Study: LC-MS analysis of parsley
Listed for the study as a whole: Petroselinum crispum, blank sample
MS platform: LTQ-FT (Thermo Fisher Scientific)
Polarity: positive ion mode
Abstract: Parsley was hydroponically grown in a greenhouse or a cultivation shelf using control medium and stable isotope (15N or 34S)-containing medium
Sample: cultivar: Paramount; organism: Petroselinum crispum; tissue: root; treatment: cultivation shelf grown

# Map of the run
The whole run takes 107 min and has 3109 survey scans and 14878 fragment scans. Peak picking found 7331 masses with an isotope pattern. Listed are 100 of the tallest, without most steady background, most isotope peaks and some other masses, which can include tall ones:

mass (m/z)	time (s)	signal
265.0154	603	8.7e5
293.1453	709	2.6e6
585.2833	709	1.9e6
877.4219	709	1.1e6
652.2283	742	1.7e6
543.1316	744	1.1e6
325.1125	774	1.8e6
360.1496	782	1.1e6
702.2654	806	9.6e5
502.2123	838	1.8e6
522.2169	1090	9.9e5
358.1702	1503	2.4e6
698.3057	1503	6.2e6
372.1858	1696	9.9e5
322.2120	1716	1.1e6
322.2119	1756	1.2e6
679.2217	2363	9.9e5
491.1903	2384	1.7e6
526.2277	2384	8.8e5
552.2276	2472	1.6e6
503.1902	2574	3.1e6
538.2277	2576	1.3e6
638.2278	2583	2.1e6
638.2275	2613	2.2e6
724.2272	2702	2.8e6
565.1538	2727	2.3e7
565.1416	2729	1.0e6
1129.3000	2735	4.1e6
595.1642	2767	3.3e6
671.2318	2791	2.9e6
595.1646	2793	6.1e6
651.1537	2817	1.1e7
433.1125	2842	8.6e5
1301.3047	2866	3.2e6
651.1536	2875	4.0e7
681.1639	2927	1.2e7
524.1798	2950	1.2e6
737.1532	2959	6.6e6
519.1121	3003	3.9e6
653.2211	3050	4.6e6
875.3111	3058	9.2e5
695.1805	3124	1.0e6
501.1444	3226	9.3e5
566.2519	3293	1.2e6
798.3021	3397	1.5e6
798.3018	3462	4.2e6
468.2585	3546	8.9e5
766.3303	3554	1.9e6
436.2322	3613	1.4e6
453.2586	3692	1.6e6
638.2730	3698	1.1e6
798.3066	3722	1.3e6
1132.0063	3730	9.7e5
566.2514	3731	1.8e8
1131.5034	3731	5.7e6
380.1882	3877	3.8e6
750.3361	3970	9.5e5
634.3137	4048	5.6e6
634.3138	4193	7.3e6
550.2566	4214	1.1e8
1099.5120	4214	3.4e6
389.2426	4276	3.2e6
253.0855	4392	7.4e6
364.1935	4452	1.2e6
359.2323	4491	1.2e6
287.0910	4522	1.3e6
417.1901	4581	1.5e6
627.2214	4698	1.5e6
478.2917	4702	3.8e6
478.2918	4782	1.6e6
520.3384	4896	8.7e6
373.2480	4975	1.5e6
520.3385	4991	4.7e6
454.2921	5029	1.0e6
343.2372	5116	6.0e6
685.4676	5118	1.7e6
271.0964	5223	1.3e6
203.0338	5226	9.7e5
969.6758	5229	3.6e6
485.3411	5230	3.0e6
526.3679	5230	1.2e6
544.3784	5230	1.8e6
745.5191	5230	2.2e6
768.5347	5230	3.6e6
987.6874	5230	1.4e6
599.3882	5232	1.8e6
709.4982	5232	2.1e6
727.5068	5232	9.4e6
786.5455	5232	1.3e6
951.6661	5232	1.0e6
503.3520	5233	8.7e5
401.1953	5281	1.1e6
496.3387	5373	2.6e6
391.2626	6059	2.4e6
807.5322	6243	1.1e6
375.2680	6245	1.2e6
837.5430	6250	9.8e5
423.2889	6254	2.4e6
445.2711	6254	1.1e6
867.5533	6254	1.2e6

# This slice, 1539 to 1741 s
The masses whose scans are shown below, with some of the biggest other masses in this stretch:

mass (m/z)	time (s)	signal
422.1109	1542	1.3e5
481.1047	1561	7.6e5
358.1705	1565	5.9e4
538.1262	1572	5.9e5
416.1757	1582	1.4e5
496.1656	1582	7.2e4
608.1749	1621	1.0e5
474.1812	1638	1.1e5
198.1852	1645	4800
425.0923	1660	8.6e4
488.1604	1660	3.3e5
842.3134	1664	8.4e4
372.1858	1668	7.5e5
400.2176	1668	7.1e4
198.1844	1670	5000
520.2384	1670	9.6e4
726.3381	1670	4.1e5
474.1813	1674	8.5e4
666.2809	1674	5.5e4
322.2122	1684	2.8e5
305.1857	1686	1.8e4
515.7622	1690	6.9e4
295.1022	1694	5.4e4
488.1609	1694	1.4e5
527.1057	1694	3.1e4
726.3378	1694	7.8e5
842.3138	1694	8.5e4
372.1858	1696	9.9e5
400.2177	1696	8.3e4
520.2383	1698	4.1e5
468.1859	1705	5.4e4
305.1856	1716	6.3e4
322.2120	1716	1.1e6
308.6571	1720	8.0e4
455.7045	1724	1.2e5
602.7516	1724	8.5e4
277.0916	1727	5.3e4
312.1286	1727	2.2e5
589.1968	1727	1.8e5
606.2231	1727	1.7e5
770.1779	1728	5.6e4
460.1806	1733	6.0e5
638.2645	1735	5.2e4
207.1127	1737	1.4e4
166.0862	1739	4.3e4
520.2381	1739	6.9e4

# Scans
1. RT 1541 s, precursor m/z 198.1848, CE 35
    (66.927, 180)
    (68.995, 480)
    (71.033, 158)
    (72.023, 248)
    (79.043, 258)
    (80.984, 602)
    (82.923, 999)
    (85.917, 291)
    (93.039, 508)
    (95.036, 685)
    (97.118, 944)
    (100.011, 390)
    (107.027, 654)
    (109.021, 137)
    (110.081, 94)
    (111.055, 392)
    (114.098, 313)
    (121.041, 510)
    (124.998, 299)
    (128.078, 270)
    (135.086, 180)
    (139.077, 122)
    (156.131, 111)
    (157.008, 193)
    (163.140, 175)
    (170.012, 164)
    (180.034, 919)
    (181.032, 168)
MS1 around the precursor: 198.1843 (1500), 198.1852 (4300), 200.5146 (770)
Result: Tentative composition C12H24NO+. Much of the strong signal is not assigned to this ion.

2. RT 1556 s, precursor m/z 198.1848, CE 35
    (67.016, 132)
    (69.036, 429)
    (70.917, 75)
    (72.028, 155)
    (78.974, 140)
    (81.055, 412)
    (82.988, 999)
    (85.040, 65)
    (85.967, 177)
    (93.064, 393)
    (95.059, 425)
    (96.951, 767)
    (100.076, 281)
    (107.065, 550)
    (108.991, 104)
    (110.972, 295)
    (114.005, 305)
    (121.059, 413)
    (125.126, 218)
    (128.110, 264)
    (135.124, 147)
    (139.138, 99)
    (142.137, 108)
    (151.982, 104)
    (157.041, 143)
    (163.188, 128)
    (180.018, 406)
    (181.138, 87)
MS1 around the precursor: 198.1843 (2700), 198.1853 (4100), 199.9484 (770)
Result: Fragments with one fitting formula: 100.076 C5H10NO+. Formula: undetermined. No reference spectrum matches.

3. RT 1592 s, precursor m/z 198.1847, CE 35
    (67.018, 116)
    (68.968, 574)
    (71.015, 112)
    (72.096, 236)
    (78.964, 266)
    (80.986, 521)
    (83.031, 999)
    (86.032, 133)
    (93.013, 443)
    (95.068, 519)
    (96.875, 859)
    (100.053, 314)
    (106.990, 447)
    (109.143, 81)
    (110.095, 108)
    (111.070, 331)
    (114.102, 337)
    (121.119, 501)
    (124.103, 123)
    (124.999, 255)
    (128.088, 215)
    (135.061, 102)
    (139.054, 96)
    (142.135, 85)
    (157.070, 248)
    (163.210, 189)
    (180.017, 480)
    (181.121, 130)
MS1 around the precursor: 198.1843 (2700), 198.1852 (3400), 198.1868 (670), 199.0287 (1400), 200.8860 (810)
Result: Tentative composition C12H24NO+. This scan alone may not settle the call. Much of the strong signal is not assigned to this ion.

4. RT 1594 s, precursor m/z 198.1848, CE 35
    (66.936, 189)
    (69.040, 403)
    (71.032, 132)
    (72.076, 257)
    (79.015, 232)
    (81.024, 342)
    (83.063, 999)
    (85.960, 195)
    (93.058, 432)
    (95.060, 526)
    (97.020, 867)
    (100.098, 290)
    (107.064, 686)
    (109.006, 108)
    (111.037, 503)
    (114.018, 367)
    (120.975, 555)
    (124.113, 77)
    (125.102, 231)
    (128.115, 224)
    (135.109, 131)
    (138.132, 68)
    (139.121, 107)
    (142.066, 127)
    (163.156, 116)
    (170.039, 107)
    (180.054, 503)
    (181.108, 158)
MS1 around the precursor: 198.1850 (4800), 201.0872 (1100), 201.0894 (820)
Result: Tentative composition C12H24NO+. This scan alone may not settle the call. Much of the strong signal is not assigned to this ion.

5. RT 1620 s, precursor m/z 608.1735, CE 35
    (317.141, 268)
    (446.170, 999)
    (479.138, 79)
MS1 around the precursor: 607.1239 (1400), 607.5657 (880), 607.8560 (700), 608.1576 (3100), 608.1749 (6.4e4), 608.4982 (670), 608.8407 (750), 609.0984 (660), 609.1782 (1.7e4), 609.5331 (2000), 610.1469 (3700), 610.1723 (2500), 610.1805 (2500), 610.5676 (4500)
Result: Tentative formulas, best first: C29H31NNaO12+ 0.19. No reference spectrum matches.

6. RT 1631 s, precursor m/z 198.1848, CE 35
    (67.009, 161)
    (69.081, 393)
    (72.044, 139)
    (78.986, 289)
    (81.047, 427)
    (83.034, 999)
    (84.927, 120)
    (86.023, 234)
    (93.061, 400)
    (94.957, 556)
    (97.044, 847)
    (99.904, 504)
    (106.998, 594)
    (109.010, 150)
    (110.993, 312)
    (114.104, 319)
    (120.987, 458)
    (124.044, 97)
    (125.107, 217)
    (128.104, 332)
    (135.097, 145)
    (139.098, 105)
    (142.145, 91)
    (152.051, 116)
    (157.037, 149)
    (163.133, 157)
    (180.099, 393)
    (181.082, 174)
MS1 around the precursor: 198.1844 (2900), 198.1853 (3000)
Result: Fragments with one fitting formula: 125.107 C7H13N2+, 72.044 C3H6NO+. Formula: undetermined. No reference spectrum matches.

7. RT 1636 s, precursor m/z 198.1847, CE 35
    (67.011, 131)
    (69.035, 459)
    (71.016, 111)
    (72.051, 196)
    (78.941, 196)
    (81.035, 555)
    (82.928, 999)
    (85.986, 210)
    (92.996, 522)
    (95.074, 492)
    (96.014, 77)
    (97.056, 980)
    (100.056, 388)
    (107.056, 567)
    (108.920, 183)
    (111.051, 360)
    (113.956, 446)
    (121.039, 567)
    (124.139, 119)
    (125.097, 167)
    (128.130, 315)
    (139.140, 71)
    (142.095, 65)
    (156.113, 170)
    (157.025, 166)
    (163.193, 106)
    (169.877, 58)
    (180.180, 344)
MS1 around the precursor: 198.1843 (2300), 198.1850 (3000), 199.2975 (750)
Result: Fragments with one fitting formula: 125.097 C8H13O+. Formula: undetermined. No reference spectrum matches.

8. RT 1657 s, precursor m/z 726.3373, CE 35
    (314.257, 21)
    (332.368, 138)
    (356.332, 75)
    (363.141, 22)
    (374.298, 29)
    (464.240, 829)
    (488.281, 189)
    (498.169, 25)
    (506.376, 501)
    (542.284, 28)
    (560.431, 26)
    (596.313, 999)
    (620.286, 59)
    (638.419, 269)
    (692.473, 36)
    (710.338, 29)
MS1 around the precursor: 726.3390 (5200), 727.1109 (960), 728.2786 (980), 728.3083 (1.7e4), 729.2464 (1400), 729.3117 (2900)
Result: Tentative formulas, best first: C41H48N3O9+ 0.09. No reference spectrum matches.

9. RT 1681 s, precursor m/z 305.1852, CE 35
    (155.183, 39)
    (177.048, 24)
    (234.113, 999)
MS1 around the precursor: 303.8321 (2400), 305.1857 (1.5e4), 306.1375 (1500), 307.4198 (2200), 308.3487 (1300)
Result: Tentative composition C17H25N2O3+.
Peak formulas, by exact mass:
234.113: C13H16NO3+

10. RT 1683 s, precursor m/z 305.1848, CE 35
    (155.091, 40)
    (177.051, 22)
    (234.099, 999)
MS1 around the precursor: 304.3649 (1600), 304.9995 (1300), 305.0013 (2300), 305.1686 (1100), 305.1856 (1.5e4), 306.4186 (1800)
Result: Tentative formulas, best first: C17H25N2O3+ 0.09. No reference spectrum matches.

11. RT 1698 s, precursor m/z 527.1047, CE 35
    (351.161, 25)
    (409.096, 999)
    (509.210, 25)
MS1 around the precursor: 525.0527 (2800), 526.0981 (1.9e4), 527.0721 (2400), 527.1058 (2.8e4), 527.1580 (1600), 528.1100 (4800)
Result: Tentative formulas, best first: C17H30NaO13P2+ 0.46. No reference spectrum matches.

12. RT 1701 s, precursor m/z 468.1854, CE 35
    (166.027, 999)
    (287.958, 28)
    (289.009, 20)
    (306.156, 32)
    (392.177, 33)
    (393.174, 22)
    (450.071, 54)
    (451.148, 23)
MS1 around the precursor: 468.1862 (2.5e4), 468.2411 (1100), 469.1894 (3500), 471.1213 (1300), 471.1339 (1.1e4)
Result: Formula: undetermined. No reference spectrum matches.

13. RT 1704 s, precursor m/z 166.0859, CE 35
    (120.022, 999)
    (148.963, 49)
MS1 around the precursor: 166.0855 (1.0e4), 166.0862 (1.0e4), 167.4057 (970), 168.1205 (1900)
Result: Tentative composition C9H12NO2+. Much of the strong signal is not assigned to this ion.

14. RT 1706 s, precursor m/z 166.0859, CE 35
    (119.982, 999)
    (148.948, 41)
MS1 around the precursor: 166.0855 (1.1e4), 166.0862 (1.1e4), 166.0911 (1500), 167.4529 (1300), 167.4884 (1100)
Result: Tentative composition C9H12NO2+. This scan alone may not settle the call. Much of the strong signal is not assigned to this ion. The spectrum may be mixed.

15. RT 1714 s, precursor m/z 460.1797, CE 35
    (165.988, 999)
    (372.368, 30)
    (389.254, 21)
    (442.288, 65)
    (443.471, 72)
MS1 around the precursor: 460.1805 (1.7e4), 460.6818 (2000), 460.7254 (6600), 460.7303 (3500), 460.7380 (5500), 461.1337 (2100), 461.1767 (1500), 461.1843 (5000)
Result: Formula: undetermined. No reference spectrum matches. The spectrum may be mixed.

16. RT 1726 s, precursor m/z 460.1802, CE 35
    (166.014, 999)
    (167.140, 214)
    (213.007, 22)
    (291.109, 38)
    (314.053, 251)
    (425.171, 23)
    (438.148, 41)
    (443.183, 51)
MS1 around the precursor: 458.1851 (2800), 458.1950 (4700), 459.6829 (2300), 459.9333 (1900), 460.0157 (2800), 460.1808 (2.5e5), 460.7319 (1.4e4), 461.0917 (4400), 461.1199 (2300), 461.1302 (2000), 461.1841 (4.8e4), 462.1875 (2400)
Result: Formula: undetermined. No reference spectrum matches.

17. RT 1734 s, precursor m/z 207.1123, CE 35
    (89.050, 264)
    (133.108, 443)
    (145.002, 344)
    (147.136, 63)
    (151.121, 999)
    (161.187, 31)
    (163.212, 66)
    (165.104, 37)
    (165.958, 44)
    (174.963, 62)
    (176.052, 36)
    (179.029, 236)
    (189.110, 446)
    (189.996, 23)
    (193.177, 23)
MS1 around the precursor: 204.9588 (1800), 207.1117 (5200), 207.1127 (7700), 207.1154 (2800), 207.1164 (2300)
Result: Tentative composition C11H15N2O2+. This scan alone may not settle the call. Much of the strong signal is not assigned to this ion. The spectrum may be mixed.

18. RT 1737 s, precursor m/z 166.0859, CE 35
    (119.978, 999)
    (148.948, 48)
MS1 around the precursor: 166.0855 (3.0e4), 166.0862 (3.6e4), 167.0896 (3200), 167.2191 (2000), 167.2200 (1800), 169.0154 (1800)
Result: Tentative composition C9H12NO2+. This scan alone may not settle the call. Much of the strong signal is not assigned to this ion.

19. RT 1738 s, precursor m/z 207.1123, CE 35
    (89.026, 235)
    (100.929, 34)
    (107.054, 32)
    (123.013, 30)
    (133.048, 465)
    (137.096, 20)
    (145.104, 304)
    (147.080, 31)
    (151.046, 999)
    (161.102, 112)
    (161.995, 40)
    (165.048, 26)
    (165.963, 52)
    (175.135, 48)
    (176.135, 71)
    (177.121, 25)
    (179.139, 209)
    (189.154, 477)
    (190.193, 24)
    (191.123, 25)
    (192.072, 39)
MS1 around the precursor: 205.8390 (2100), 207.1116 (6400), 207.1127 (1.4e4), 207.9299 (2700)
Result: Tentative composition C11H15N2O2+. Much of the strong signal is not assigned to this ion.

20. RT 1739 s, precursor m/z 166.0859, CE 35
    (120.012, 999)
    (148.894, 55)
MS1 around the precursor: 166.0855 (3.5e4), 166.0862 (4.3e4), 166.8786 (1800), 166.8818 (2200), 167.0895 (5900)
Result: Tentative composition C9H12NO2+. This scan alone may not settle the call. Much of the strong signal is not assigned to this ion. The spectrum may be mixed.

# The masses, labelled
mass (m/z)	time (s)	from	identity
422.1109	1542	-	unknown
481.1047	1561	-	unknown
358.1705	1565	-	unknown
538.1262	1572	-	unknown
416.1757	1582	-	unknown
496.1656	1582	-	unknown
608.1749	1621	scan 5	unknown
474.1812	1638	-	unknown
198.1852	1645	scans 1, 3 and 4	tentatively C12H24NO+ (the spectrum may be mixed)
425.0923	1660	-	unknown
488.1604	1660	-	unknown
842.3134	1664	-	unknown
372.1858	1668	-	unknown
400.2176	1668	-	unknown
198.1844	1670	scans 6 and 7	unknown
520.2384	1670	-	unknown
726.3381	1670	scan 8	unknown
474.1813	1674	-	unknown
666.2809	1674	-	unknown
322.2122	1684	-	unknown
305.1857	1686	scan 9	tentatively C17H25N2O3+
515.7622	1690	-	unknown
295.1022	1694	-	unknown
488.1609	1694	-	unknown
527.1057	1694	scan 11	unknown
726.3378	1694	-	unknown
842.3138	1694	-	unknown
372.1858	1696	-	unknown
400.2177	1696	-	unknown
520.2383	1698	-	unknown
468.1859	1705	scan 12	unknown
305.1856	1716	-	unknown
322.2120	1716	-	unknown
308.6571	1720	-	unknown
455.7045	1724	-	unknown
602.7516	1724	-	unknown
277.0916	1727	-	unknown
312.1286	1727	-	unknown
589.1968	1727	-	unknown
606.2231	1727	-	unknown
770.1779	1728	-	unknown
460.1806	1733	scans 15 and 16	unknown
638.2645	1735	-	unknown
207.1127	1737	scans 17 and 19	tentatively C11H15N2O2+ (the spectrum may be mixed)
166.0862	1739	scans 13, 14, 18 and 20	tentatively C9H12NO2+ (the spectrum may be mixed)
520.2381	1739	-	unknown